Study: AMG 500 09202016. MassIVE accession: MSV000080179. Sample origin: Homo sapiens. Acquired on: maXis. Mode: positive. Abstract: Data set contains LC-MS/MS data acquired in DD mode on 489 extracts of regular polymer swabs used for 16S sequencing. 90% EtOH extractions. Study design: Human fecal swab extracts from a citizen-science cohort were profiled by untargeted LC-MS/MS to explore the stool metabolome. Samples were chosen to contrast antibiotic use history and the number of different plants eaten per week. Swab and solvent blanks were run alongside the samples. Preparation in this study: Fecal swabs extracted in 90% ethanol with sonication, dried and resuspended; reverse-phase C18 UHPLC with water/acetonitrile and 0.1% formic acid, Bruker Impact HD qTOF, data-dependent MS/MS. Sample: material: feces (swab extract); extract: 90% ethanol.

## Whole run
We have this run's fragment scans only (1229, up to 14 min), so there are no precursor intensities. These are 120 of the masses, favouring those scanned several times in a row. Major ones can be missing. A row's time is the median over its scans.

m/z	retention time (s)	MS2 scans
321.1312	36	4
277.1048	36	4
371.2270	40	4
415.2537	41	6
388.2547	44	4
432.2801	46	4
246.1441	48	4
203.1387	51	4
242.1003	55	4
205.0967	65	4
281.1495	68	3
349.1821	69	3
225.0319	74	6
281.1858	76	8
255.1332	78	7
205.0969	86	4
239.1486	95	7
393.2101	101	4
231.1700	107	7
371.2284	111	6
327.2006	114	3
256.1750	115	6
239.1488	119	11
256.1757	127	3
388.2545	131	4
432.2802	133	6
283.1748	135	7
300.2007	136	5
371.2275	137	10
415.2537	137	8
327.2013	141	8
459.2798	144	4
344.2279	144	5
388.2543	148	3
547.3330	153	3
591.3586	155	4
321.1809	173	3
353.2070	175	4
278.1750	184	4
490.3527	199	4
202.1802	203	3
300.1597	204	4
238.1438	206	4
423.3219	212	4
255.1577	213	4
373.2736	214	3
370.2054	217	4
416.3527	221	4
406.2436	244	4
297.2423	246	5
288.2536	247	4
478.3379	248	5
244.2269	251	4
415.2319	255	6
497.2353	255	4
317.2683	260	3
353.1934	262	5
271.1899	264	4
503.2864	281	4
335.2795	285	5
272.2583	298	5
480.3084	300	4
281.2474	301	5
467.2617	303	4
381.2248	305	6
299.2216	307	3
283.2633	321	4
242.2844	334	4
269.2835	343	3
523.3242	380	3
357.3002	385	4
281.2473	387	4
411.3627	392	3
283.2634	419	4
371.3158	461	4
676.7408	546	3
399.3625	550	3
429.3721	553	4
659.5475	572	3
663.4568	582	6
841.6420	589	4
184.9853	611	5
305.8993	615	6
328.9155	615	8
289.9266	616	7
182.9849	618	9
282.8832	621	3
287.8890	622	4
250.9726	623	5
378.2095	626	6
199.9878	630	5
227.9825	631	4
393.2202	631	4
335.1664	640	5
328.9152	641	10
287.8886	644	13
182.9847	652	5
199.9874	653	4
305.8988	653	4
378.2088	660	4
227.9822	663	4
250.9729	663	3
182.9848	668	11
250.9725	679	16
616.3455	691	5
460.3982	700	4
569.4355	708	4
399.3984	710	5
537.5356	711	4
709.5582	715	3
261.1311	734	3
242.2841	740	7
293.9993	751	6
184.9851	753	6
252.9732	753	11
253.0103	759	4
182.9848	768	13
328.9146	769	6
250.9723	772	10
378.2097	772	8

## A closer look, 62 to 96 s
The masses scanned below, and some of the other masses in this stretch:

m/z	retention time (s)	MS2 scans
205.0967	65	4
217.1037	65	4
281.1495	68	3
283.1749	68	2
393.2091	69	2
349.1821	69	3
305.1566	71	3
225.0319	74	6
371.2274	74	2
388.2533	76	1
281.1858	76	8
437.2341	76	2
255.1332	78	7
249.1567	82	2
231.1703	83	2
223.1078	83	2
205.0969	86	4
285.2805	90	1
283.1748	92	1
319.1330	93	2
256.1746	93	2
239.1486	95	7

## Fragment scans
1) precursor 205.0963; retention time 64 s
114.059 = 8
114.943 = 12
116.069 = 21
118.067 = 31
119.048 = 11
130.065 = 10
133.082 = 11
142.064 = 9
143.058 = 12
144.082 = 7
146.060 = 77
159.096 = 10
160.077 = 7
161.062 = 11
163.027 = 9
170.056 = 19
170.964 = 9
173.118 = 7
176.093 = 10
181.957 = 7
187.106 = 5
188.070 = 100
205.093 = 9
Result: Ion C11H13N2O2+, likely [M+H]+ of C11H12N2O2; structure open.
Assigned peaks:
  188.070: C11H10NO2+ (loss of NH3)
  146.060: C9H8NO+ (loss of C2H5NO)
  142.064: C10H8N+ (loss of CH5NO2)
  130.065: C9H8N+ (loss of C2H5NO2)
  119.048: C8H7O+ (loss of C3H6N2O)
Structure candidates for C11H12N2O2 [M+H]+, most likely first:
  0.26 2-(1H-indol-3-ylmethylamino)acetic acid, O=C(O)CNCc1c[nH]c2ccccc12
  0.19 Tryptophan, NC(Cc1c[nH]c2ccccc12)C(=O)O
  0.55 not listed

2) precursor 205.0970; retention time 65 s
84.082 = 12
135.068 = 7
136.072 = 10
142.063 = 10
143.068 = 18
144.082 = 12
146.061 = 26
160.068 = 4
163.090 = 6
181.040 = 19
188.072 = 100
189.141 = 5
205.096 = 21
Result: Ion formula C11H13N2O2+; adduct and structure open. This scan alone may not settle the call.

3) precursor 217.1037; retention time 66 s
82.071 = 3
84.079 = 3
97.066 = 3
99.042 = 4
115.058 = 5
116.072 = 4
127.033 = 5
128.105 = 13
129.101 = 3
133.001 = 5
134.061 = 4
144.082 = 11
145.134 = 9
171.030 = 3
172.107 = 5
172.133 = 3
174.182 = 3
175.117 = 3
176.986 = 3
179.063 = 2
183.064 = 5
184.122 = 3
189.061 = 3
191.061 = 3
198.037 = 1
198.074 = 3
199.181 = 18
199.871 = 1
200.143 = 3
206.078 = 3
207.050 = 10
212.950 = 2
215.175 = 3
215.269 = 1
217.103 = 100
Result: Low-mass fragments fit 172.107 C7H14N3O2+.

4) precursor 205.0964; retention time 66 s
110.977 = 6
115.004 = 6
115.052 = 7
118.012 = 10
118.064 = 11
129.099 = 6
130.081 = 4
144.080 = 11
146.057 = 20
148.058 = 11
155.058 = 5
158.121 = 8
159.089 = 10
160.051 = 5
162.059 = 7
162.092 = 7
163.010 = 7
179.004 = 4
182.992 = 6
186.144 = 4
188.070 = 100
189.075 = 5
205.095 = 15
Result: Likely Tryptophan, NC(Cc1c[nH]c2ccccc12)C(=O)O (C11H12N2O2, [M+H]+). Likely class: Indoles and derivatives.
Assigned peaks:
  205.095: C11H13N2O2+ precursor
  188.070: C11H10NO2+ (loss of NH3)
  144.080: C10H10N+ (loss of CH3NO2)
  118.064: C8H8N+ (*c1c[nH]c2ccccc12)
Structure candidates for C11H12N2O2 [M+H]+, most likely first:
  0.85 Tryptophan, NC(Cc1c[nH]c2ccccc12)C(=O)O
  0.15 not listed

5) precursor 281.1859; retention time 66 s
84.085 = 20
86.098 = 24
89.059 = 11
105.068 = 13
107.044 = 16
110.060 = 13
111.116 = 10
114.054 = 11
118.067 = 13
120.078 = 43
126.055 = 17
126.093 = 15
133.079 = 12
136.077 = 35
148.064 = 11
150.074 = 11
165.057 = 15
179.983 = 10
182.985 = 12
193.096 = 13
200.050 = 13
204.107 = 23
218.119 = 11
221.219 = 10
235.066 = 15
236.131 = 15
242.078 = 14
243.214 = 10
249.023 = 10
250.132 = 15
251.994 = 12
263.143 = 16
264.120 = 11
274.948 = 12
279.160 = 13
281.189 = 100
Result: Low-mass fragments fit 126.055 C6H8NO2+, 114.054 C5H8NO2+, 111.116 C8H15+, 110.060 C6H8NO+, 89.059 C4H9O2+.

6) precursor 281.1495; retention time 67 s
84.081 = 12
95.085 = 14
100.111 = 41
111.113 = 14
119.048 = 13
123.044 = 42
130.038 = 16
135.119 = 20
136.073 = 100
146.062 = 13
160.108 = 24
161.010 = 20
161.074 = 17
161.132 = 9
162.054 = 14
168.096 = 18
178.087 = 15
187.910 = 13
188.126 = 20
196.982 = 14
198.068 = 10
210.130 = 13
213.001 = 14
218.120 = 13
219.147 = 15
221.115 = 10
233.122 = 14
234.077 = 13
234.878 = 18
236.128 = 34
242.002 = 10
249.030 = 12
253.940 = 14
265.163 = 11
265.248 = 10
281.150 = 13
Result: Tentative composition C14H21N2O4+. This scan alone may not settle the call.

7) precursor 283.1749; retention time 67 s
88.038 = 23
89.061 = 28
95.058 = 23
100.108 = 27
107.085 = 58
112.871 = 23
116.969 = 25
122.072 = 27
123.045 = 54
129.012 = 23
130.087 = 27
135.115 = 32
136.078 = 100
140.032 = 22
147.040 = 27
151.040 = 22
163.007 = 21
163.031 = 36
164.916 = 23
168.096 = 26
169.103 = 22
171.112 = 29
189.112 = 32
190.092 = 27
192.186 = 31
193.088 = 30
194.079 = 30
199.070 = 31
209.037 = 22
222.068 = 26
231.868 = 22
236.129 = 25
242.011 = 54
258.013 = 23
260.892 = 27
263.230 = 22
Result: Ion formula C12H27O7+; adduct and structure open. This scan alone may not settle the call. Some main peaks are unassigned, so the spectrum may be mixed.

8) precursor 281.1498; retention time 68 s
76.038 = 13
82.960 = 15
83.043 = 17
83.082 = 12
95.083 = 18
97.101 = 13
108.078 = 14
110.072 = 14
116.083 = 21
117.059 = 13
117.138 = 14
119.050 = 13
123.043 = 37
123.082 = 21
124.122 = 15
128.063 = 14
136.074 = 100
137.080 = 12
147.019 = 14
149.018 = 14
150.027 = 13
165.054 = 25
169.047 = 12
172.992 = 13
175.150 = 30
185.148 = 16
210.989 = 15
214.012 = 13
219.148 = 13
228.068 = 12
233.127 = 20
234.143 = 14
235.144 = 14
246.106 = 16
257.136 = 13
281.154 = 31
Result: Ion C14H21N2O4+, likely [M+H]+ of C14H20N2O4; structure open.

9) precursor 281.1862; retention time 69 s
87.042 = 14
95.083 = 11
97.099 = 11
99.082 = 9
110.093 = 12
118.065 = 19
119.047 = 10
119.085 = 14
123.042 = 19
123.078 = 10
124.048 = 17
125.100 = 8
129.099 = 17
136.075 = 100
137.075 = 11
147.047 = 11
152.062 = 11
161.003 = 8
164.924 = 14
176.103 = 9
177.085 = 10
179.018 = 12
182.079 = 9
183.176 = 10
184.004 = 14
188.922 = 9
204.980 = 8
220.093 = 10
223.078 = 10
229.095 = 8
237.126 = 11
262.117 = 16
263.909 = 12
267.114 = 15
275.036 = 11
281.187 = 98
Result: Low-mass fragments fit 136.075 C8H10NO+, 119.085 C9H11+.

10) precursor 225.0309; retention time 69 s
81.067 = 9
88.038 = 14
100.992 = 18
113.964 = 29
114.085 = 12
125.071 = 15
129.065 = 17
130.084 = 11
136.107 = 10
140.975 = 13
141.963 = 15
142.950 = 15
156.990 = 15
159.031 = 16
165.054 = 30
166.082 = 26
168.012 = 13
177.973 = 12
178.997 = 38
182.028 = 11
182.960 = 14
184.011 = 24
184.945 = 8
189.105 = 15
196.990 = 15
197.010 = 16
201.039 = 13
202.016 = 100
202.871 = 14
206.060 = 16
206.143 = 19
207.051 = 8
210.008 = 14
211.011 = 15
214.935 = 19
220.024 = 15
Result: No annotation.

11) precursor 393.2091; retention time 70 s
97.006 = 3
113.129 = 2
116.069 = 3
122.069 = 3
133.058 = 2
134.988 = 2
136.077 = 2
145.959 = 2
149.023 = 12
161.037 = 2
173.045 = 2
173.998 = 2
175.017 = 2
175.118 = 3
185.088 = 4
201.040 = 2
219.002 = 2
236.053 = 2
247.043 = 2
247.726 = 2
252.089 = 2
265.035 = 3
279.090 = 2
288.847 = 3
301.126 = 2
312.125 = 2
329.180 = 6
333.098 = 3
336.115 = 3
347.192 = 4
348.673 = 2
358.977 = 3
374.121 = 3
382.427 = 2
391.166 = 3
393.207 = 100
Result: Tentative composition C16H34NaO9+. This ion alone may not settle the call.

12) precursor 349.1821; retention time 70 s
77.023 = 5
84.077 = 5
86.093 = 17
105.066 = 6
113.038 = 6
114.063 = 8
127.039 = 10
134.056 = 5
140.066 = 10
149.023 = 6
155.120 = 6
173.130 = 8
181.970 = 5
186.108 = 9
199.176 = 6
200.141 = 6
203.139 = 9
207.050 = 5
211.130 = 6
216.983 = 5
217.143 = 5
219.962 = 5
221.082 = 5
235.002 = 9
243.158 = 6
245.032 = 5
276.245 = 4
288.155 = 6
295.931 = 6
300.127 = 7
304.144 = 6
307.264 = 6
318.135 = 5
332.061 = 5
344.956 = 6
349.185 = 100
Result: Low-mass fragments fit 127.039 C6H7O3+, 113.038 C9H5+, 77.023 C2H5O3+.

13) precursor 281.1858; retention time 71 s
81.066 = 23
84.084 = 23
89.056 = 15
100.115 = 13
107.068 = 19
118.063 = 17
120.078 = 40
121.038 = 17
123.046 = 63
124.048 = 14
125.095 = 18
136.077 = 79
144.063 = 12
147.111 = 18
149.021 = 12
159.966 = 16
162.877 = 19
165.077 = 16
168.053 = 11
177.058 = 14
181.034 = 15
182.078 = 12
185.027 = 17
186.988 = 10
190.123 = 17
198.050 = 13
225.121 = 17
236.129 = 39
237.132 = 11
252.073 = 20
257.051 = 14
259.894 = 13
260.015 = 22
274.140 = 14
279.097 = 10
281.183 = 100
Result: Tentative composition C15H25N2O3+.

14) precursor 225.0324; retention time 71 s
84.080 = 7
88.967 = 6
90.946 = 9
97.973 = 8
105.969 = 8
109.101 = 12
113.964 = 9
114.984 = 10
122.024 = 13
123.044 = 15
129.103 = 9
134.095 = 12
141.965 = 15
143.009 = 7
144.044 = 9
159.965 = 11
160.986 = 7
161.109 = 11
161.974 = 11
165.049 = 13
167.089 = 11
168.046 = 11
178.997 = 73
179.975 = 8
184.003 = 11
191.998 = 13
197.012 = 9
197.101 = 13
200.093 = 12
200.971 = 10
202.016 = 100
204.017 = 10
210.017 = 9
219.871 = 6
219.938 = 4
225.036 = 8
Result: Unknown.

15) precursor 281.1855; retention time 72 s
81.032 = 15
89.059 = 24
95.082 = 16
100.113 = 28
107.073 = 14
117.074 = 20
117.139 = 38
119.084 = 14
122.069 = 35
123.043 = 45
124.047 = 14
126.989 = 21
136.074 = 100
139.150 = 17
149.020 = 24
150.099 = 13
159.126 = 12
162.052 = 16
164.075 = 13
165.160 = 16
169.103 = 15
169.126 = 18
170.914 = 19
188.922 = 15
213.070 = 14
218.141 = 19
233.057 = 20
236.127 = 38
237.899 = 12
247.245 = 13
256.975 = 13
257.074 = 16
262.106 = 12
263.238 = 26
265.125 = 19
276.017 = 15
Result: Tentative formulas, best first: C15H25N2O3+ 0.10. Neutral losses: C2H7N to 236.127. Low-mass fragments fit 89.059 C4H9O2+.

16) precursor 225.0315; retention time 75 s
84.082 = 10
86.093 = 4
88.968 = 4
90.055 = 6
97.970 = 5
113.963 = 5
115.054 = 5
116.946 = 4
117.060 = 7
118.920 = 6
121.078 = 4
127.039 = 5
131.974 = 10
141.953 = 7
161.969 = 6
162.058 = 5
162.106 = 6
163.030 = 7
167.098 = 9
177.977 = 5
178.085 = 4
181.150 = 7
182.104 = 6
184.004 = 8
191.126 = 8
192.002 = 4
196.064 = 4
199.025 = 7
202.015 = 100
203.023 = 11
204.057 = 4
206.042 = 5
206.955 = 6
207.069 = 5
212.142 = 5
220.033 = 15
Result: Low-mass fragments fit 115.054 C9H7+.

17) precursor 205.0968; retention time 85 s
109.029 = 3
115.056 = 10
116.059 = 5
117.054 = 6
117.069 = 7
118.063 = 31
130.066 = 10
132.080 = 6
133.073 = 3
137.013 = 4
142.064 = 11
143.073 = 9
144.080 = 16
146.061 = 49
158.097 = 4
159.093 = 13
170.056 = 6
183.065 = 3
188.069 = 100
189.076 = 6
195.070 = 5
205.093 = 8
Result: Putatively Tryptophan (C11H12N2O2, [M+H]+): NC(Cc1c[nH]c2ccccc12)C(=O)O.
Assigned peaks:
  188.069: C11H10NO2+ (loss of NH3)
  144.080: C10H10N+ (loss of CH3NO2)
  142.064: C10H8N+ (loss of CH5NO2)
  132.080: C9H10N+ (*Cc1c[nH]c2ccccc12)
  117.069: C9H9+ (loss of C2H4N2O2)

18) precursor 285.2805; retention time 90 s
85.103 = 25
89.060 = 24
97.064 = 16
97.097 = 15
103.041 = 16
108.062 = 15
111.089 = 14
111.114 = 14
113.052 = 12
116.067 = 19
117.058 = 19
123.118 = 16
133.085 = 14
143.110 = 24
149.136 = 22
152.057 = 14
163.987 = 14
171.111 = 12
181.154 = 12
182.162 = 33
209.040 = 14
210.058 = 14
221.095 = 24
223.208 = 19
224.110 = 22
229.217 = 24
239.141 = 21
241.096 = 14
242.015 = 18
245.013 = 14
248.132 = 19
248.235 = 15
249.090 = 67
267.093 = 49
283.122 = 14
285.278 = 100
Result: Neutral losses: C4H8 to 229.217.

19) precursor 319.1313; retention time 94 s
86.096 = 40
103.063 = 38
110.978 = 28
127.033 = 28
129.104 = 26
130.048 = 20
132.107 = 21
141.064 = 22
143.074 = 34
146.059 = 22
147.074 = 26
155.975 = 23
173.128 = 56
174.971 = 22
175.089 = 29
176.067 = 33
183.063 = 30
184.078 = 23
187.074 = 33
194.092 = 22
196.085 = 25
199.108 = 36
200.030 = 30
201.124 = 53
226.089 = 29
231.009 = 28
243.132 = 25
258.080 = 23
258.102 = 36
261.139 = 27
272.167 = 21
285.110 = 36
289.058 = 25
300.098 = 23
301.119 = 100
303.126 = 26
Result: Neutral losses: H2O to 301.119. Low-mass fragments fit 173.128 C8H17N2O2+, 86.096 C5H12N+.

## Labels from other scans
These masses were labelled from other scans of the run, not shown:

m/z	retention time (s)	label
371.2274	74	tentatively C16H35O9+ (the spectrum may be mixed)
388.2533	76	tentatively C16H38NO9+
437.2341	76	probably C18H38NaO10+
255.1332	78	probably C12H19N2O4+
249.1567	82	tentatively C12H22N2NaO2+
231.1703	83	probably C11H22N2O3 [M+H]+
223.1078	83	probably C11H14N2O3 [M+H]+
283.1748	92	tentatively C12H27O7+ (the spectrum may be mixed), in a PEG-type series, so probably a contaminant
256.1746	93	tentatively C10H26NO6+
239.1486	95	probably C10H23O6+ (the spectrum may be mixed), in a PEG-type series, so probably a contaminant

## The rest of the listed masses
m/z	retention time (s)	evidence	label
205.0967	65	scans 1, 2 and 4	likely Tryptophan, C11H12N2O2 [M+H]+
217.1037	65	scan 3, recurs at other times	unknown (perhaps background, or a peak's tail)
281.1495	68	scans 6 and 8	probably C14H20N2O4 [M+H]+
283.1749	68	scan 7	probably C12H27O7+ (the spectrum may be mixed), in a PEG-type series, so probably a contaminant
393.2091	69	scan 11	tentatively C16H34NaO9+
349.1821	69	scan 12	unknown
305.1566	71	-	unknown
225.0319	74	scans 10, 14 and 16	unknown
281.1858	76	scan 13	tentatively C15H25N2O3+
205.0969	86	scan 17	putatively Tryptophan, C11H12N2O2 [M+H]+
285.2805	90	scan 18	unknown
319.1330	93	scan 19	unknown